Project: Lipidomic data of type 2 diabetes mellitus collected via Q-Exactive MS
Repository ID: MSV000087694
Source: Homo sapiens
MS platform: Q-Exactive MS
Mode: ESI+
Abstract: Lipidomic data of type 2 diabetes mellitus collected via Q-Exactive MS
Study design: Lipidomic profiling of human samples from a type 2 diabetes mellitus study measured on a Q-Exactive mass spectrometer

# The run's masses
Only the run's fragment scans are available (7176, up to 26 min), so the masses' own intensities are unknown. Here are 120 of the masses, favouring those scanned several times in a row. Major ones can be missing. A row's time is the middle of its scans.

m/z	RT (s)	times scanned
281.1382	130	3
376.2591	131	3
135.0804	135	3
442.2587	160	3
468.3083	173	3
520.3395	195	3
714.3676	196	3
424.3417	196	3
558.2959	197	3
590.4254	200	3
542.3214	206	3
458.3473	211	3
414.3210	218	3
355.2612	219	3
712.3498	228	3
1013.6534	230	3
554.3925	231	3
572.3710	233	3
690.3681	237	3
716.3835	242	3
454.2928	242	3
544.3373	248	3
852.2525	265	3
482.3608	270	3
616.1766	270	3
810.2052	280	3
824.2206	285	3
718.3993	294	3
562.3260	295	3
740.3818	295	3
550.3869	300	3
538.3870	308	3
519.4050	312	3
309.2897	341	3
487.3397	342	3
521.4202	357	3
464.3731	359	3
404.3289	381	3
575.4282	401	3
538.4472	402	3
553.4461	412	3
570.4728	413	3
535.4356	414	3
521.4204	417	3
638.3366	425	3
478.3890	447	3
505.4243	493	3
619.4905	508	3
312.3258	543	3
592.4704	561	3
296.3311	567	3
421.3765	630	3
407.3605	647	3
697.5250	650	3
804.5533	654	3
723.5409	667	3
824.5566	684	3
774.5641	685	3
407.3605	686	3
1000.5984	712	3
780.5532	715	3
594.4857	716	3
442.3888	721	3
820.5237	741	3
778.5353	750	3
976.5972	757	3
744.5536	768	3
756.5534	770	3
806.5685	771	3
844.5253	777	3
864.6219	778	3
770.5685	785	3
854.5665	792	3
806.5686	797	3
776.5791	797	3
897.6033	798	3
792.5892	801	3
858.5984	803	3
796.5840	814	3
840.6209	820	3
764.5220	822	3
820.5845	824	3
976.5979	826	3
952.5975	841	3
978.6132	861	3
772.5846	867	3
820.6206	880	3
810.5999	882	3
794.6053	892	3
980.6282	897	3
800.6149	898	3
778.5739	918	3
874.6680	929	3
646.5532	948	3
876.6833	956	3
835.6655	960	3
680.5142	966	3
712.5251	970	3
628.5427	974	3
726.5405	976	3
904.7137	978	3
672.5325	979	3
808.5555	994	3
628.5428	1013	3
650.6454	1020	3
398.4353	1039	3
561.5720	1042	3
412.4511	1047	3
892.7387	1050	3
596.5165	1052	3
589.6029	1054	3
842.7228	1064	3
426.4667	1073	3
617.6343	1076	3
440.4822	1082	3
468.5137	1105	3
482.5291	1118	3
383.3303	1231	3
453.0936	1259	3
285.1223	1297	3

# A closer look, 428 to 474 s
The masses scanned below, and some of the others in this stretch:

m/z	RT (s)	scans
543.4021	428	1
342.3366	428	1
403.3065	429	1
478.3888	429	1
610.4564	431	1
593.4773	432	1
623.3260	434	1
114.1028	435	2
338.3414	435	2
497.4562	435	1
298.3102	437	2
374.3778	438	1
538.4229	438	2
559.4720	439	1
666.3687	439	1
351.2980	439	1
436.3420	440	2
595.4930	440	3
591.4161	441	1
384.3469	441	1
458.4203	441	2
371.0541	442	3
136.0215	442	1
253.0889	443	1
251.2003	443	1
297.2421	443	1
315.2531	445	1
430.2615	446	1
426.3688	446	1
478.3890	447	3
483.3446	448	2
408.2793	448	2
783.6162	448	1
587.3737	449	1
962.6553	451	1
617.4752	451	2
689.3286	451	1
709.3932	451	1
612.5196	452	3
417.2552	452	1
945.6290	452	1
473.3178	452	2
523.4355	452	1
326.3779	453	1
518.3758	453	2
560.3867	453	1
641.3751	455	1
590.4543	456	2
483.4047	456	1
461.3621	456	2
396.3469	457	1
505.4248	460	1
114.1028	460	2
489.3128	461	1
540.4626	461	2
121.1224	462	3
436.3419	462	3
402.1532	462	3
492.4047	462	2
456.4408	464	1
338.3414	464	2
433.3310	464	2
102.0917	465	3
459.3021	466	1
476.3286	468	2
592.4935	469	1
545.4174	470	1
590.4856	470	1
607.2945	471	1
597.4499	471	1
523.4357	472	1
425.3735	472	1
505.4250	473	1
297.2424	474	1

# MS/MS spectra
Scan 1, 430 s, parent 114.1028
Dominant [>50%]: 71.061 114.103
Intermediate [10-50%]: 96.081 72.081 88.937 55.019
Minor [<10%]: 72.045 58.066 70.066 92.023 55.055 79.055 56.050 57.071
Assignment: C5H12N3+; most likely C5H11N3 as [M+H]+. No structure assigned.
Peak assignments:
58.066 = C3H8N+ loss of C2H4N2
70.066 = C4H8N+ loss of CH4N2
71.061 = C3H7N2+ loss of C2H5N
72.081 = C4H10N+ loss of CH2N2
114.103 = precursor

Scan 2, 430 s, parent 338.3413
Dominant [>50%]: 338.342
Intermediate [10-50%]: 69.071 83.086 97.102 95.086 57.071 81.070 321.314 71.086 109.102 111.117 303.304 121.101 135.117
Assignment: A weak lead: FA 22:1 amide, C22H43NO, [M+H]+.
Peak assignments:
57.071 = C4H9+
69.071 = C5H9+
71.086 = C5H11+
81.070 = C6H9+
83.086 = C6H11+
95.086 = C7H11+
97.102 = C7H13+
109.102 = C8H13+
111.117 = C8H15+
121.101 = C9H13+
135.117 = C10H15+
338.342 = precursor

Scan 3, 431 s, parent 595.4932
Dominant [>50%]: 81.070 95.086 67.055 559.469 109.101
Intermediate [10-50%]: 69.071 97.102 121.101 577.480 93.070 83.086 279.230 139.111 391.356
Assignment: C36H67O6+; most likely C36H66O6 as [M+H]+. No structure assigned.
Peak assignments:
67.055 = C5H7+
69.071 = C5H9+
81.070 = C6H9+
83.086 = C6H11+
93.070 = C7H9+
95.086 = C7H11+
97.102 = C7H13+
109.101 = C8H13+
121.101 = C9H13+
139.111 = C9H15O+

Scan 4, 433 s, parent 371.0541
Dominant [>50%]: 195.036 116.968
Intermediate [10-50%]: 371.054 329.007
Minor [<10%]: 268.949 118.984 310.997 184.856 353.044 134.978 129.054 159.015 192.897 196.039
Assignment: Likely metal adduct ion.

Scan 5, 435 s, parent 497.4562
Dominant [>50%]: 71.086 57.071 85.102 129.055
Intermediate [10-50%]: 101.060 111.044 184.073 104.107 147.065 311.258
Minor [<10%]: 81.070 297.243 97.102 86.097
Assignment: Small ions: 129.055 C6H9O3+, 111.044 C6H7O2+, 104.107 C5H14NO+, 101.060 C5H9O2+, 97.102 C7H13+, 86.097 C5H12N+, 85.102 C6H13+, 81.070 C6H9+, 71.086 C5H11+. Formula: undetermined. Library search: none.

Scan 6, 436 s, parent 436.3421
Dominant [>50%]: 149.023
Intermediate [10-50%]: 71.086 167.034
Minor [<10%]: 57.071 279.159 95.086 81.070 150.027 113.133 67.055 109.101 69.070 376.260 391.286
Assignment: C26H46NO4+; most likely C26H42O4 as [M+NH4]+. No structure assigned. Likely class: Benzene and substituted derivatives.
Peak assignments:
57.071 = C4H9+
71.086 = C5H11+
149.023 = C8H5O3+
167.034 = C8H7O4+
279.159 = C16H23O4+
Ranked candidates for C26H42O4 [M+NH4]+:
Dinonyl phthalate, CCCCCCCCCOC(=O)c1ccccc1C(=O)OCCCCCCCCC 0.11
Octyl decyl phthalate, CCCCCCCCCCOC(=O)c1ccccc1C(=O)OCCCCCCCC 0.05
1-O-heptyl 2-O-undecyl benzene-1,2-dicarboxylate, CCCCCCCCCCCOC(=O)c1ccccc1C(=O)OCCCCCCC 0.04
bis(2-ethylheptyl) benzene-1,2-dicarboxylate, CCCCCC(CC)COC(=O)c1ccccc1C(=O)OCC(CC)CCCCC 0.03
other 0.77

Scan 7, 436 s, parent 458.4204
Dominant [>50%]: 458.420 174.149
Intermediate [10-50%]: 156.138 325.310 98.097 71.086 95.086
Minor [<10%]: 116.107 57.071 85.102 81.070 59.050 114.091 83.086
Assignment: Composition C27H56NO4+; not identified further. Likely class: Fatty Acyls.
Peak assignments:
57.071 = C4H9+
59.050 = C3H7O+
71.086 = C5H11+
81.070 = C6H9+
83.086 = C6H11+
85.102 = C6H13+
95.086 = C7H11+
98.097 = C6H12N+
114.091 = C6H12NO+
116.107 = C6H14NO+
156.138 = C9H18NO+
174.149 = C9H20NO2+
458.420 = precursor

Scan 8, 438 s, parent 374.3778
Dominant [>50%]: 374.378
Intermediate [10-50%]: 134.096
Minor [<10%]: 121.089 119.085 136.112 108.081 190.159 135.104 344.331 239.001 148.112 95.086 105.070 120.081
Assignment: Composition C26H48N+; not identified further.
Peak assignments:
108.081 = C7H10N+
119.085 = C9H11+
121.089 = C8H11N+•
134.096 = C9H12N+
136.112 = C9H14N+
148.112 = C10H14N+
190.159 = C13H20N+
374.378 = precursor

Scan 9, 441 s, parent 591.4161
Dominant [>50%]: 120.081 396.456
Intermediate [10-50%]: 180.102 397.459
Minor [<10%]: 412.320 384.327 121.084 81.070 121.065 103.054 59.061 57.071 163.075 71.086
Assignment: C37H55N2O4+; most likely C37H54N2O4 as [M+H]+. No structure assigned. Likely class: Carboxylic acids and derivatives.
Peak assignments:
120.081 = C8H10N+
180.102 = C10H14NO2+
Ranked candidates for C37H54N2O4 [M+H]+:
CCCCCCCCC=CCCCCCCCC(=O)NC(Cc1ccccc1)C(=O)NC(Cc1ccccc1)C(=O)OC (in silico) 0.17
other 0.83

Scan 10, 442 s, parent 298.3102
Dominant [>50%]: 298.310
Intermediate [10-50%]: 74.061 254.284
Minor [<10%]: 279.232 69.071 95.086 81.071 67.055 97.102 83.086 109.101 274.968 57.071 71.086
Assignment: Composition C19H40NO+; not identified further.
Peak assignments:
57.071 = C4H9+
67.055 = C5H7+
69.071 = C5H9+
71.086 = C5H11+
74.061 = C3H8NO+
81.071 = C6H9+
83.086 = C6H11+
95.086 = C7H11+
97.102 = C7H13+
109.101 = C8H13+
298.310 = precursor

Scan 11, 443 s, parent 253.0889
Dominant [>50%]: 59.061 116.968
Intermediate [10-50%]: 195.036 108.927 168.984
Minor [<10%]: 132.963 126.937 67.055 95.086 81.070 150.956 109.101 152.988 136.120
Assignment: Small ions: 95.086 C7H11+, 67.055 C5H7+. Formula: undetermined. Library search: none.

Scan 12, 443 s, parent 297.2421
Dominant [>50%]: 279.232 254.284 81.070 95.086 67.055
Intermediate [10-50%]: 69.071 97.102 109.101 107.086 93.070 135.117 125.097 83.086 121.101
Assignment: Composition C18H33O3+; not identified further.
Peak assignments:
67.055 = C5H7+
69.071 = C5H9+
81.070 = C6H9+
83.086 = C6H11+
93.070 = C7H9+
95.086 = C7H11+
97.102 = C7H13+
107.086 = C8H11+
109.101 = C8H13+
121.101 = C9H13+
125.097 = C8H13O+
135.117 = C10H15+
279.232 = C18H31O2+ loss of H2O

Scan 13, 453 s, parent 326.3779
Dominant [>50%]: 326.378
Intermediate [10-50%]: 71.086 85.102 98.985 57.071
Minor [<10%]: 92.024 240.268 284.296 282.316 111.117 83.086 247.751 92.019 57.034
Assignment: Composition C22H48N+; not identified further. Likely class: Organonitrogen compounds.
Peak assignments:
57.071 = C4H9+
71.086 = C5H11+
83.086 = C6H11+
85.102 = C6H13+
111.117 = C8H15+
282.316 = C19H40N+ loss of C3H8
326.378 = precursor

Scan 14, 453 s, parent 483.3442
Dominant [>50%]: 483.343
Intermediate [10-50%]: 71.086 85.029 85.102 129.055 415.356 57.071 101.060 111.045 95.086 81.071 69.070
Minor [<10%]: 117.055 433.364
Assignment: Composition C29H48NaO4+; not identified further. This ion alone may not settle the call.
Peak assignments:
57.071 = C4H9+
69.070 = C5H9+
71.086 = C5H11+
81.071 = C6H9+
85.029 = C4H5O2+
85.102 = C6H13+
95.086 = C7H11+
101.060 = C5H9O2+
111.045 = C6H7O2+
117.055 = C5H9O3+
129.055 = C6H9O3+
483.343 = precursor

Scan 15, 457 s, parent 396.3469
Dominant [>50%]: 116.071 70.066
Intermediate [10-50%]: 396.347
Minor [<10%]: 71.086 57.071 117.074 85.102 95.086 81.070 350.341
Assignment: C24H46NO3+; most likely C24H45NO3 as [M+H]+. No structure assigned. Likely class: Carboxylic acids and derivatives.
Peak assignments:
70.066 = C4H8N+
116.071 = C5H10NO2+
396.347 = precursor
Ranked candidates for C24H45NO3 [M+H]+:
1-nonadecanoylpyrrolidine-2-carboxylic acid, CCCCCCCCCCCCCCCCCCC(=O)N1CCCC1C(=O)O (in silico) 0.21
other 0.79

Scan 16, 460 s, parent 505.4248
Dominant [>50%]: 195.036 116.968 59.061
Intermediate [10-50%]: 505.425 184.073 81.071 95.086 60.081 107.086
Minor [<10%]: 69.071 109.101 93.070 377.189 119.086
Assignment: Best ion formula, uncertain: C32H57O4+. This spectrum alone may not be enough to confirm it. Some main peaks are unassigned, so the spectrum may be mixed.

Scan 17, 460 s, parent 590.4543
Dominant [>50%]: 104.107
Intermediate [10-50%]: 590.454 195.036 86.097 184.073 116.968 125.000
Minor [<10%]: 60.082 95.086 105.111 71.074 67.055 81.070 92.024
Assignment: C32H65NO6P+; most likely C32H64NO6P as [M+H]+. No structure assigned. Likely class: Glycerophospholipids.
Peak assignments:
60.082 = C3H10N+
86.097 = C5H12N+
104.107 = C5H14NO+
125.000 = C2H6O4P+
184.073 = C5H15NO4P+
590.454 = precursor

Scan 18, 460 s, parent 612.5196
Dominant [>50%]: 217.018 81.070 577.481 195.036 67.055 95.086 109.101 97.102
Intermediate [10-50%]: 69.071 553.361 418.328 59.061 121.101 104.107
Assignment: Best ion formula, uncertain: C36H70NO6+.
Peak assignments:
67.055 = C5H7+
69.071 = C5H9+
81.070 = C6H9+
95.086 = C7H11+
97.102 = C7H13+
109.101 = C8H13+
121.101 = C9H13+

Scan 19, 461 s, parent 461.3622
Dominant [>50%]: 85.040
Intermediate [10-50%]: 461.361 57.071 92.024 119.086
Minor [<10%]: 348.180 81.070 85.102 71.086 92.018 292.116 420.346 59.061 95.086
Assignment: Composition C29H49O4+; not identified further. This scan alone may not settle the call. Some main peaks are unassigned, so the spectrum may be mixed.

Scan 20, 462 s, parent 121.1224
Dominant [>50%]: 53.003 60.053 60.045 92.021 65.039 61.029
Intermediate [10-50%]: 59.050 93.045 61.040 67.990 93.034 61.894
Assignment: Formula: undetermined. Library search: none.

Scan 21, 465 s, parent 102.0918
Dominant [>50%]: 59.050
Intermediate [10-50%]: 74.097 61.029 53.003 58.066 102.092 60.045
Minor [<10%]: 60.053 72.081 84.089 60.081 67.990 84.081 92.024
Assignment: Best ion formula, uncertain: C5H12NO+.
Peak assignments:
58.066 = C3H8N+ loss of C2H4O
59.050 = C3H7O+ loss of C2H5N
60.045 = C2H6NO+ loss of C3H6
72.081 = C4H10N+ loss of CH2O
74.097 = C4H12N+ loss of CO
102.092 = precursor

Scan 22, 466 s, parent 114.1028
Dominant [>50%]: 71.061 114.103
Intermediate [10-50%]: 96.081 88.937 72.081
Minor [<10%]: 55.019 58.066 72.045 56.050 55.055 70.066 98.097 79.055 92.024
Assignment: C5H12N3+; most likely C5H11N3 as [M+H]+. No structure assigned.
Peak assignments:
56.050 = C3H6N+ loss of C2H6N2
58.066 = C3H8N+ loss of C2H4N2
71.061 = C3H7N2+ loss of C2H5N
72.081 = C4H10N+ loss of CH2N2
114.103 = precursor

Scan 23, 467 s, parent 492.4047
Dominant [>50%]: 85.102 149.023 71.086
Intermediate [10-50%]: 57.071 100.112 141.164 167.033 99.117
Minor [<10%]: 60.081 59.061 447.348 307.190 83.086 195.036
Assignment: Best ion formula, uncertain: C30H54NO4+. Likely class: Benzene and substituted derivatives.
Peak assignments:
57.071 = C4H9+
71.086 = C5H11+
83.086 = C6H11+
85.102 = C6H13+
99.117 = C7H15+
141.164 = C10H21+
149.023 = C8H5O3+
167.033 = C8H7O4+
447.348 = C28H47O4+ loss of C2H7N

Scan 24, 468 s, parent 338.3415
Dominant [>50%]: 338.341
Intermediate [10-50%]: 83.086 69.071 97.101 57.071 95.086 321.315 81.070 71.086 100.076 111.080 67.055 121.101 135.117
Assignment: C22H44NO+; most likely C22H43NO as [M+H]+. No structure assigned. Likely class: Fatty Acyls.
Peak assignments:
57.071 = C4H9+
67.055 = C5H7+
69.071 = C5H9+
71.086 = C5H11+
81.070 = C6H9+
83.086 = C6H11+
95.086 = C7H11+
97.101 = C7H13+
100.076 = C5H10NO+
111.080 = C7H11O+
121.101 = C9H13+
135.117 = C10H15+
338.341 = precursor

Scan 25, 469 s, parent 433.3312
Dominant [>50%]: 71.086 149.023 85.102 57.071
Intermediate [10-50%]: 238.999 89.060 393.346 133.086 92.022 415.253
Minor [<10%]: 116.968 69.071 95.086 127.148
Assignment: C27H45O4+; most likely C27H44O4 as [M+H]+. No structure assigned. Likely class: Benzene and substituted derivatives.
Peak assignments:
57.071 = C4H9+
69.071 = C5H9+
71.086 = C5H11+
85.102 = C6H13+
95.086 = C7H11+
127.148 = C9H19+
149.023 = C8H5O3+
Ranked candidates for C27H44O4 [M+H]+:
CC(C)CCCCCCCOC(=O)c1ccccc1C(=O)OCCCCCCC(C)C 0.14
2-O-decyl 1-O-nonyl benzene-1,2-dicarboxylate, CCCCCCCCCCOC(=O)c1ccccc1C(=O)OCCCCCCCCC 0.09
other 0.77

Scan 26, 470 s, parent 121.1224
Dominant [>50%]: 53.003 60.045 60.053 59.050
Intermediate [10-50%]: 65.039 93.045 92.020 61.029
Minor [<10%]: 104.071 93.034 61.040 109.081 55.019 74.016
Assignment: Formula: undetermined. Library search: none.

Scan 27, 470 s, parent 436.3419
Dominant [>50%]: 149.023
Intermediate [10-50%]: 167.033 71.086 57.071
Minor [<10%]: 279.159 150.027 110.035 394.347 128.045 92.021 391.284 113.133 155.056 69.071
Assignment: C26H46NO4+; most likely C26H42O4 as [M+NH4]+. No structure assigned. Likely class: Benzene and substituted derivatives.
Peak assignments:
57.071 = C4H9+
71.086 = C5H11+
149.023 = C8H5O3+
167.033 = C8H7O4+
Ranked candidates for C26H42O4 [M+NH4]+:
Dinonyl phthalate, CCCCCCCCCOC(=O)c1ccccc1C(=O)OCCCCCCCCC 0.11
Octyl decyl phthalate, CCCCCCCCCCOC(=O)c1ccccc1C(=O)OCCCCCCCC 0.05
1-O-heptyl 2-O-undecyl benzene-1,2-dicarboxylate, CCCCCCCCCCCOC(=O)c1ccccc1C(=O)OCCCCCCC 0.04
bis(2-ethylheptyl) benzene-1,2-dicarboxylate, CCCCCC(CC)COC(=O)c1ccccc1C(=O)OCC(CC)CCCCC 0.03
other 0.77

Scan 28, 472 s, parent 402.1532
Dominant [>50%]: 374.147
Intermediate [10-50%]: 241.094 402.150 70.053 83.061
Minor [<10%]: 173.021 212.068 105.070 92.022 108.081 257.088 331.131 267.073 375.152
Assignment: Small ions: 105.070 C8H9+, 83.061 C4H7N2+. Tentative formulas, best first: C15H22ClN9NaO+, score 0.34. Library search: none.

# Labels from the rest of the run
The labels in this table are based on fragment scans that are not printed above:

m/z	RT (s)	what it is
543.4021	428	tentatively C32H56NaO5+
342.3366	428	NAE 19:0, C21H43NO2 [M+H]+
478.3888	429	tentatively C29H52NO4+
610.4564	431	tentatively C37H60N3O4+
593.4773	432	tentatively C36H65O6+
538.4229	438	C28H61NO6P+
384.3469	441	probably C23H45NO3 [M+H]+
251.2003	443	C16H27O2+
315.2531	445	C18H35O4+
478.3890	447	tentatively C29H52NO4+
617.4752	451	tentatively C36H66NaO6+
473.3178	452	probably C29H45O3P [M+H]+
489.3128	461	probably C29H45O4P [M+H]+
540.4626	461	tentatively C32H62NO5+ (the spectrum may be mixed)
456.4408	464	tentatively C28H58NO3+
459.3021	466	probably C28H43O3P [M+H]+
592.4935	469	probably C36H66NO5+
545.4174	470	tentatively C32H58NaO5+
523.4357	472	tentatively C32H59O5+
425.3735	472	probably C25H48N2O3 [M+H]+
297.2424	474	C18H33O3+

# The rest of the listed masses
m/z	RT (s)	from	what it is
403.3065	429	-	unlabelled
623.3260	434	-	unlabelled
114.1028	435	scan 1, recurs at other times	probably C5H11N3 [M+H]+ (perhaps background, or a peak's tail)
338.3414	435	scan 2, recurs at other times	tentatively FA 22:1 amide, C22H43NO [M+H]+, usually a lab contaminant (perhaps background, or a peak's tail)
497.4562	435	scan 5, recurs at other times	unlabelled (perhaps background, or a peak's tail)
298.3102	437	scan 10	C19H40NO+
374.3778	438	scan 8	C26H48N+
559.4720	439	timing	probably [M+H-2H2O]+ of the molecule that gives 595.4930 (C36H66O6)
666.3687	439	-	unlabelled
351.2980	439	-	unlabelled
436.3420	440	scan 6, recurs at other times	probably C26H42O4 [M+NH4]+ (perhaps background, or a peak's tail)
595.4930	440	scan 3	probably C36H66O6 [M+H]+
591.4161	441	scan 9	probably C37H54N2O4 [M+H]+
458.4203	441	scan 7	C27H56NO4+
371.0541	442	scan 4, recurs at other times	probably a metal adduct ion (perhaps background, or a peak's tail)
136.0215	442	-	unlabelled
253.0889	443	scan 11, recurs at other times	unlabelled (perhaps background, or a peak's tail)
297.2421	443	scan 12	C18H33O3+
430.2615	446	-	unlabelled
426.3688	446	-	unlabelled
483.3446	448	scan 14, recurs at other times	probably C29H48NaO4+ (perhaps background, or a peak's tail)
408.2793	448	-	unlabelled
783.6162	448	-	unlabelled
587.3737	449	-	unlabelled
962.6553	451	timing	probably [2M+NH4]+ of the molecule that gives 473.3178 (C29H45O3P)
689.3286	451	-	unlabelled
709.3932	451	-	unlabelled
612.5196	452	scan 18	tentatively C36H70NO6+
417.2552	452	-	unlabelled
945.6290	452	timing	probably [2M+H]+ of the molecule that gives 473.3178 (C29H45O3P)
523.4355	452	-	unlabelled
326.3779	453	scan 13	C22H48N+
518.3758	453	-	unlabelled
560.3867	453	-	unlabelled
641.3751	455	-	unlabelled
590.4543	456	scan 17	probably C32H64NO6P [M+H]+
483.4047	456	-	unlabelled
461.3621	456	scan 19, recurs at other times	probably C29H49O4+ (the spectrum may be mixed) (perhaps background, or a peak's tail)
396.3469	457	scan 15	probably C24H45NO3 [M+H]+
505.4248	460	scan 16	tentatively C32H57O4+ (the spectrum may be mixed)
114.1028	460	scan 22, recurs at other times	probably C5H11N3 [M+H]+ (perhaps background, or a peak's tail)
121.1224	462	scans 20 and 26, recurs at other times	unlabelled (perhaps background, or a peak's tail)
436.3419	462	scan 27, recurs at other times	probably C26H42O4 [M+NH4]+ (perhaps background, or a peak's tail)
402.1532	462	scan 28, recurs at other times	unlabelled (perhaps background, or a peak's tail)
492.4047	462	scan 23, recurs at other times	tentatively C30H54NO4+ (perhaps background, or a peak's tail)
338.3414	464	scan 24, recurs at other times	probably C22H43NO [M+H]+ (perhaps background, or a peak's tail)
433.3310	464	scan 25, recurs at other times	probably C27H44O4 [M+H]+ (perhaps background, or a peak's tail)
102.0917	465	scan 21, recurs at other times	tentatively C5H12NO+ (perhaps background, or a peak's tail)
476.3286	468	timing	probably [M+NH4]+ of the molecule that gives 459.3021 (C28H43O3P)
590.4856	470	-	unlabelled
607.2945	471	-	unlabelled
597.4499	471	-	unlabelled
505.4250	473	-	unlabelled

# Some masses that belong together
- At 440 s, 2 masses probably come from one molecule, C36H66O6: 595.4930 [M+H]+ and 559.4720 [M+H-2H2O]+.
- At 452 s, 3 masses probably come from one molecule, C29H45O3P: 473.3178 [M+H]+, 945.6290 [2M+H]+ and 962.6553 [2M+NH4]+.
- At 466 s, 2 masses probably come from one molecule, C28H43O3P: 459.3021 [M+H]+ and 476.3286 [M+NH4]+.